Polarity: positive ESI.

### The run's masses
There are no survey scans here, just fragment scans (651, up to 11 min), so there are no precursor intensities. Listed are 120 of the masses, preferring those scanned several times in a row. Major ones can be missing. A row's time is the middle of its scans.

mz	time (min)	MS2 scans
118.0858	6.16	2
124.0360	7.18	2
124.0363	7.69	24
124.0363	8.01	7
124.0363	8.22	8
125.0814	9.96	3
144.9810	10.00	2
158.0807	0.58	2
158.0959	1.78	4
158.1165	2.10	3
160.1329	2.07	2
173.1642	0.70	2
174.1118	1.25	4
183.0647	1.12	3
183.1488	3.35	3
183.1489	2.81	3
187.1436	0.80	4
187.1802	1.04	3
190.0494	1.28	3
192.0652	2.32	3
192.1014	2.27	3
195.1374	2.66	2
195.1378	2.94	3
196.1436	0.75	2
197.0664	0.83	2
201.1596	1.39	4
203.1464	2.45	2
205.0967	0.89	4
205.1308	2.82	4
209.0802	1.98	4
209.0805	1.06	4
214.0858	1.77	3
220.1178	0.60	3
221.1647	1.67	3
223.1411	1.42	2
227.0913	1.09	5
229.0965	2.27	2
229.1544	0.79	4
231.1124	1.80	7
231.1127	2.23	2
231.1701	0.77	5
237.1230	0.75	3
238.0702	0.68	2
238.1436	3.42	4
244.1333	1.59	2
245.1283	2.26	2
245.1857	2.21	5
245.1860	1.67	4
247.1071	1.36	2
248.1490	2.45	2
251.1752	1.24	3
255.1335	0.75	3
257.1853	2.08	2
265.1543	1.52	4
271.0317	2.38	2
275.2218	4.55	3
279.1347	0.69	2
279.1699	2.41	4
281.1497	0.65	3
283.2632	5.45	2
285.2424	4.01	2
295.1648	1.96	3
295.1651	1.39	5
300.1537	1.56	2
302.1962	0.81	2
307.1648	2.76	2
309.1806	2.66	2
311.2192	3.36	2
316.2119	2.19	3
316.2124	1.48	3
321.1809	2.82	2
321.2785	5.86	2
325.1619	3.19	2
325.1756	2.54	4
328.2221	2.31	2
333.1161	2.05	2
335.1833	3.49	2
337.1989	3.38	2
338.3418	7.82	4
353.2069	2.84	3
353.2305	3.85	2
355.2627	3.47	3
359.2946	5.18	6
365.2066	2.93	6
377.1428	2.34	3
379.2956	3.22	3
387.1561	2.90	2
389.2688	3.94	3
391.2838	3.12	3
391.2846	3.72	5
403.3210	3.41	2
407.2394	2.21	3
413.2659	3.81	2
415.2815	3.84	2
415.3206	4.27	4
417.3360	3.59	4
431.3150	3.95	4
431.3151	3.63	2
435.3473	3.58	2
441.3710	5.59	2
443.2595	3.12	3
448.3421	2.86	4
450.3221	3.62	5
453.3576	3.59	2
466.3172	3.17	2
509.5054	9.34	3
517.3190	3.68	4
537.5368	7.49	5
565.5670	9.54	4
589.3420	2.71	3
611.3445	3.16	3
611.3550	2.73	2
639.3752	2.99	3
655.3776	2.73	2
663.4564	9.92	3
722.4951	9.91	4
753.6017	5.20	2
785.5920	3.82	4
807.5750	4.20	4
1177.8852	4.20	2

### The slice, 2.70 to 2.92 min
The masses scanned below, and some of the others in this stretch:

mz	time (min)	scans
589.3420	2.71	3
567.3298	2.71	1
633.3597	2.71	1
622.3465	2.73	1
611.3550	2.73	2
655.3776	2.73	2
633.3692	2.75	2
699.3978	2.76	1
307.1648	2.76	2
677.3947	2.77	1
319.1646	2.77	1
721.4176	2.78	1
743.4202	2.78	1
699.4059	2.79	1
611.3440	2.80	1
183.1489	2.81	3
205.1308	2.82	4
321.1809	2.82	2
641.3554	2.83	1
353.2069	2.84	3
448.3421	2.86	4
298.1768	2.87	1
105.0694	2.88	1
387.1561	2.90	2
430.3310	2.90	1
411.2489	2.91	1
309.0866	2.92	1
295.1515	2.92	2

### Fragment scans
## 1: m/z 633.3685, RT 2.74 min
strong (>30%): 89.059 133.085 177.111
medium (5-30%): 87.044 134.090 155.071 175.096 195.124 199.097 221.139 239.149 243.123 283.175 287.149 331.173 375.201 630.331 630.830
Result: Tentatively COC(=O)CCOCCOCCOCCOCCOCCOCCOCCOCCOCCOCCOCCOCCO (C28H56O15, [M+H]+). This scan alone may not settle the call. Confidence 0.62.
Peak formulas, by exact mass:
- 331.173 = C16H27O7+
- 287.149 = C14H23O6+
- 283.175 = C12H27O7+
- 243.123 = C12H19O5+
- 239.149 = C10H23O6+
- 221.139 = C10H21O5+
- 175.096 = C8H15O4+
- 155.071 = C8H11O3+
- 133.085 = C6H13O3+
- 89.059 = C4H9O2+
- 87.044 = C4H7O2+
Ranked candidates for C28H56O15 [M+H]+:
- COC(=O)CCOCCOCCOCCOCCOCCOCCOCCOCCOCCOCCOCCOCCO 0.62
- none of these 0.38

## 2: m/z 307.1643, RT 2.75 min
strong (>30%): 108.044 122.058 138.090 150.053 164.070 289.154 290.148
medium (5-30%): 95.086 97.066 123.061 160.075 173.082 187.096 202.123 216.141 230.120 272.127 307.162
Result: Likely formula C16H22N2O4 ([M+H]+, ion C16H23N2O4+). Confidence 0.74.
Peak formulas, by exact mass:
- 307.162 = precursor
- 289.154 = C16H21N2O3+
- 272.127 = C16H18NO3+
- 202.123 = C13H16NO+
- 187.096 = C9H15O4+
- 164.070 = C9H10NO2+
- 160.075 = C10H10NO+
- 138.090 = C8H12NO+
- 108.044 = C6H6NO+
- 95.086 = C7H11+

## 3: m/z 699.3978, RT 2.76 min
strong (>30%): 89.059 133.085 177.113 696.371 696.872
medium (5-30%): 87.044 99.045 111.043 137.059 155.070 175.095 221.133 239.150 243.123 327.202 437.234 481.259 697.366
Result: Small ions: 155.070 C8H11O3+, 89.059 C4H9O2+, 87.044 C4H7O2+. Possible markers: 89.059 (polyethylene glycol unit). No confident formula. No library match.

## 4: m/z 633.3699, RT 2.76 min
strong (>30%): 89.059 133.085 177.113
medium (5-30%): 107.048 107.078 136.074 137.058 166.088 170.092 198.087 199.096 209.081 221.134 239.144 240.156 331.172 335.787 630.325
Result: Tentative composition C28H57O15+. This scan alone may not settle the call.

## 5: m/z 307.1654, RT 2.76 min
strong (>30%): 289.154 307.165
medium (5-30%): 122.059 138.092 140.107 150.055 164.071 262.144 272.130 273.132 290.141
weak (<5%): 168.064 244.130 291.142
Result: Likely formula C16H22N2O4 ([M+H]+, ion C16H23N2O4+). Confidence 0.76.
Peak formulas, by exact mass:
- 307.165 = precursor
- 289.154 = C16H21N2O3+
- 262.144 = C15H20NO3+
- 164.071 = C9H10NO2+
- 150.055 = C8H8NO2+
- 140.107 = C8H14NO+
- 138.092 = C8H12NO+
- 122.059 = C7H8NO+

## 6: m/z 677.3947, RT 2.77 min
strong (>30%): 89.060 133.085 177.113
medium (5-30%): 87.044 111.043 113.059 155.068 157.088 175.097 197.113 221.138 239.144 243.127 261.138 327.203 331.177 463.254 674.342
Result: Small ions: 89.060 C4H9O2+, 87.044 C4H7O2+. Possible markers: 89.060 (polyethylene glycol unit). No confident formula. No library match.

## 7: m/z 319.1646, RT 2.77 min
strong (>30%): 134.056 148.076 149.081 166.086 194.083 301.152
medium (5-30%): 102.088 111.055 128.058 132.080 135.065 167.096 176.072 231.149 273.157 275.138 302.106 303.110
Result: Likely formula C17H22N2O4 ([M+H]+, ion C17H23N2O4+). Confidence 0.79.
Peak formulas, by exact mass:
- 301.152 = C17H21N2O3+
- 275.138 = C15H19N2O3+
- 231.149 = C14H19N2O+
- 166.086 = C9H12NO2+
- 148.076 = C9H10NO+
- 135.065 = C5H11O4+
- 132.080 = C9H10N+
- 111.055 = C5H7N2O+

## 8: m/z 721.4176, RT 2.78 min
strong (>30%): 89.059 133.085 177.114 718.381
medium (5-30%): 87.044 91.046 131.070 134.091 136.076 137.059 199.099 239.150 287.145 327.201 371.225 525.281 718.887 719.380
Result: Small ions: 136.076 C8H10NO+, 131.070 C6H11O3+, 89.059 C4H9O2+, 87.044 C4H7O2+. Possible markers: 89.059 (polyethylene glycol unit). No confident formula. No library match.

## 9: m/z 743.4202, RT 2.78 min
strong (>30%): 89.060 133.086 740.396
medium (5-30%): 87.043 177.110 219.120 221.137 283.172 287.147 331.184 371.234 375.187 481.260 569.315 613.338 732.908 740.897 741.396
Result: Small ions: 133.086 C6H13O3+, 89.060 C4H9O2+, 87.043 C4H7O2+. Possible markers: 133.086 (polyethylene glycol unit), 89.060 (polyethylene glycol unit). No confident formula. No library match.

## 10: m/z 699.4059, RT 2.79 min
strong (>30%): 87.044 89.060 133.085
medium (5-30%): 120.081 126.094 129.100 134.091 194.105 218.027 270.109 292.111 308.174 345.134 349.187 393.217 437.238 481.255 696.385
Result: Small ions: 120.081 C8H10N+, 89.060 C4H9O2+, 87.044 C4H7O2+. Possible markers: 89.060 (polyethylene glycol unit). No confident formula. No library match.

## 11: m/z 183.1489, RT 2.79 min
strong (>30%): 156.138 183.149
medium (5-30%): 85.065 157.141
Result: Likely formula C10H18N2O ([M+H]+, ion C10H19N2O+). Confidence 0.97.
Peak formulas, by exact mass:
- 183.149 = precursor
- 156.138 = C9H18NO+
- 85.065 = C5H9O+

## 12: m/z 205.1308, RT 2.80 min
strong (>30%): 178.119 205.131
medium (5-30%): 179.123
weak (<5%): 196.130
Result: Elutes with scan 11, and the two masses fit one molecule, C10H18N2O, as [M+H]+ there and [M+Na]+ here. The ion is then C10H18N2NaO+.
Peak formulas, by exact mass:
- 205.131 = precursor
- 178.119 = C9H17NNaO+

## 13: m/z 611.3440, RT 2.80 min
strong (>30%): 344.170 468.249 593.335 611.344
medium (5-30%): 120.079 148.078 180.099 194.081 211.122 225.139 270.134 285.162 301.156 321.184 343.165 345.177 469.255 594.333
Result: Likely formula C33H46N4O7 ([M+H]+, ion C33H47N4O7+). Confidence 0.92.
Peak formulas, by exact mass:
- 611.344 = precursor
- 593.335 = C33H45N4O6+
- 468.249 = C26H34N3O5+
- 345.177 = C14H25N4O6+
- 344.170 = C16H26NO7+
- 343.165 = C19H23N2O4+
- 321.184 = C22H25O2+
- 301.156 = C20H19N3+•
- 285.162 = C22H21+
- 270.134 = C13H20NO5+
- 211.122 = C14H15N2+
- 194.081 = C10H12NO3+

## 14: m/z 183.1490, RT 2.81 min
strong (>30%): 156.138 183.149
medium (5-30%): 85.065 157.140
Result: Likely formula C10H18N2O ([M+H]+, ion C10H19N2O+). Confidence 0.97.
Peak formulas, by exact mass:
- 183.149 = precursor
- 156.138 = C9H18NO+
- 85.065 = C5H9O+

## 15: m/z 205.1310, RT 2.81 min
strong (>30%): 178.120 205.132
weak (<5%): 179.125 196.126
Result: Appears at about the same time as scan 11, and together they fit one molecule, C10H18N2O, as [M+H]+ there and [M+Na]+ here. The ion is then C10H18N2NaO+.
Peak formulas, by exact mass:
- 205.132 = precursor
- 178.120 = C9H17NNaO+

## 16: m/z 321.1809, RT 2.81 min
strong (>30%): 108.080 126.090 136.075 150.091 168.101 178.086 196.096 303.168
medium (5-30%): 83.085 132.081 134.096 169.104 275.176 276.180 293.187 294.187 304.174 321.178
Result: Likely formula C17H24N2O4 ([M+H]+, ion C17H25N2O4+). Confidence 0.91.
Peak formulas, by exact mass:
- 321.178 = precursor
- 196.096 = C10H14NO3+
- 178.086 = C10H12NO2+
- 168.101 = C9H14NO2+
- 150.091 = C9H12NO+
- 136.075 = C8H10NO+
- 134.096 = C9H12N+
- 132.081 = C9H10N+
- 126.090 = C7H12NO+
- 108.080 = C7H10N+
- 83.085 = C6H11+

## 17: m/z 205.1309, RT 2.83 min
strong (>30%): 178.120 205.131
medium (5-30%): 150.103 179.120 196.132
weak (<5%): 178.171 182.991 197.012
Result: Comes out with scan 11, and the two masses fit one molecule, C10H18N2O, as [M+H]+ there and [M+Na]+ here. The ion is then C10H18N2NaO+.
Peak formulas, by exact mass:
- 205.131 = precursor
- 178.120 = C9H17NNaO+
- 150.103 = C10H14O+•

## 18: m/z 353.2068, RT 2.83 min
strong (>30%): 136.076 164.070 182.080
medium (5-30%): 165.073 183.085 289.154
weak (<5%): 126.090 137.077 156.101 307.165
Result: Tentative composition C18H29N2O5+. Confidence 0.71.
Peak formulas, by exact mass:
- 289.154 = C16H21N2O3+
- 182.080 = C9H12NO3+
- 164.070 = C9H10NO2+
- 136.076 = C8H10NO+

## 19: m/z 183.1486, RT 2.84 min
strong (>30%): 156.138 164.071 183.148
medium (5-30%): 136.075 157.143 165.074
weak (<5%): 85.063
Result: Likely formula C10H18N2O ([M+H]+, ion C10H19N2O+). This scan alone may not settle the call. Confidence 0.93.
Peak formulas, by exact mass:
- 183.148 = precursor
- 156.138 = C9H18NO+

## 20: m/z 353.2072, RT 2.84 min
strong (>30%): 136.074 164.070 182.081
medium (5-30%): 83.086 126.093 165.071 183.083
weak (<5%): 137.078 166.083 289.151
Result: Tentative composition C18H29N2O5+. This scan alone may not settle the call. Confidence 0.83.
Peak formulas, by exact mass:
- 182.081 = C9H12NO3+
- 164.070 = C9H10NO2+
- 83.086 = C6H11+

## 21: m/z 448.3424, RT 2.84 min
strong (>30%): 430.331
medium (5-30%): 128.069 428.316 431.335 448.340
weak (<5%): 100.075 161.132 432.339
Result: The ion is C27H46NO4+. Confidence 1.00. Likely class: Steroids and steroid derivatives.
Peak formulas, by exact mass:
- 448.340 = precursor
- 430.331 = C27H44NO3+
- 161.132 = C12H17+

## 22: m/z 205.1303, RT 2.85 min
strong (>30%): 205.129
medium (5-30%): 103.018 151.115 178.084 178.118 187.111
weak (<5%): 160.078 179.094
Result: Elutes with scan 11, and the two masses fit one molecule, C10H18N2O, as [M+H]+ there and [M+Na]+ here. The ion is then C10H18N2NaO+.

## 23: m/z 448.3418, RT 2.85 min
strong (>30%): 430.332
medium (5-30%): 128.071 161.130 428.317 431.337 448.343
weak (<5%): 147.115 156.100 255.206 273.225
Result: The ion is C27H46NO4+. Confidence 1.00. Likely class: Steroids and steroid derivatives.
Peak formulas, by exact mass:
- 448.343 = precursor
- 430.332 = C27H44NO3+
- 128.071 = C6H10NO2+

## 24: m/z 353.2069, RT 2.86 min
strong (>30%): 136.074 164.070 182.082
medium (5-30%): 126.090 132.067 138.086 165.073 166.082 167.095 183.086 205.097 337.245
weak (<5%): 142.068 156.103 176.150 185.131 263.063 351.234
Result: Tentative composition C18H29N2O5+. This scan alone may not settle the call.

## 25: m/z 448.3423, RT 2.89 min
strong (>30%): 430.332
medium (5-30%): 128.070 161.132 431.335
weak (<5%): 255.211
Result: The ion is C27H46NO4+. Confidence 1.00.
Peak formulas, by exact mass:
- 430.332 = C27H44NO3+
- 161.132 = C12H17+
- 128.070 = C6H10NO2+

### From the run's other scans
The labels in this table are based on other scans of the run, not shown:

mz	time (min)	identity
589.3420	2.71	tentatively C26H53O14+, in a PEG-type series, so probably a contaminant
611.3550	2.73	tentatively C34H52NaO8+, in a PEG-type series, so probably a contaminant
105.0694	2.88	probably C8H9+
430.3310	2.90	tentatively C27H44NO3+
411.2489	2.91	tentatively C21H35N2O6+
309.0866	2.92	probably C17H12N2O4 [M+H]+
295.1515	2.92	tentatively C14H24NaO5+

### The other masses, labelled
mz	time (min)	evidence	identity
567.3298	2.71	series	probably an ethoxylated polymer, one of a series 44.026 Da apart in neutral mass
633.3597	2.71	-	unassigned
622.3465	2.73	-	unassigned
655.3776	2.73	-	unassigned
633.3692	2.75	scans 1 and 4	tentatively COC(=O)CCOCCOCCOCCOCCOCCOCCOCCOCCOCCOCCOCCOCCO, C28H56O15 [M+H]+, usually a lab contaminant
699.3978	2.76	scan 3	unassigned
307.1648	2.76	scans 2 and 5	probably C16H22N2O4 [M+H]+
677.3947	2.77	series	probably an ethoxylated polymer, one of a series 44.026 Da apart in neutral mass
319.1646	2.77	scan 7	probably C17H22N2O4 [M+H]+
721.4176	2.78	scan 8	unassigned
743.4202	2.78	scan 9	unassigned
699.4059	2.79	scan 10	unassigned
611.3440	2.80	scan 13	probably C33H46N4O7 [M+H]+
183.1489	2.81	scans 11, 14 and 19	probably C10H18N2O [M+H]+
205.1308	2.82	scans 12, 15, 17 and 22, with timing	probably [M+Na]+ of the molecule that gives 183.1489 (C10H18N2O)
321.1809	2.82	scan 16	probably C17H24N2O4 [M+H]+
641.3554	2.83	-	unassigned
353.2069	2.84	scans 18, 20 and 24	tentatively C18H29N2O5+
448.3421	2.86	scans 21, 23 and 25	C27H46NO4+
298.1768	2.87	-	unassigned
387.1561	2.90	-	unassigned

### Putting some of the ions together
- At 2.81 min, 2 masses probably come from one molecule, C10H18N2O: 183.1489 [M+H]+ and 205.1308 [M+Na]+.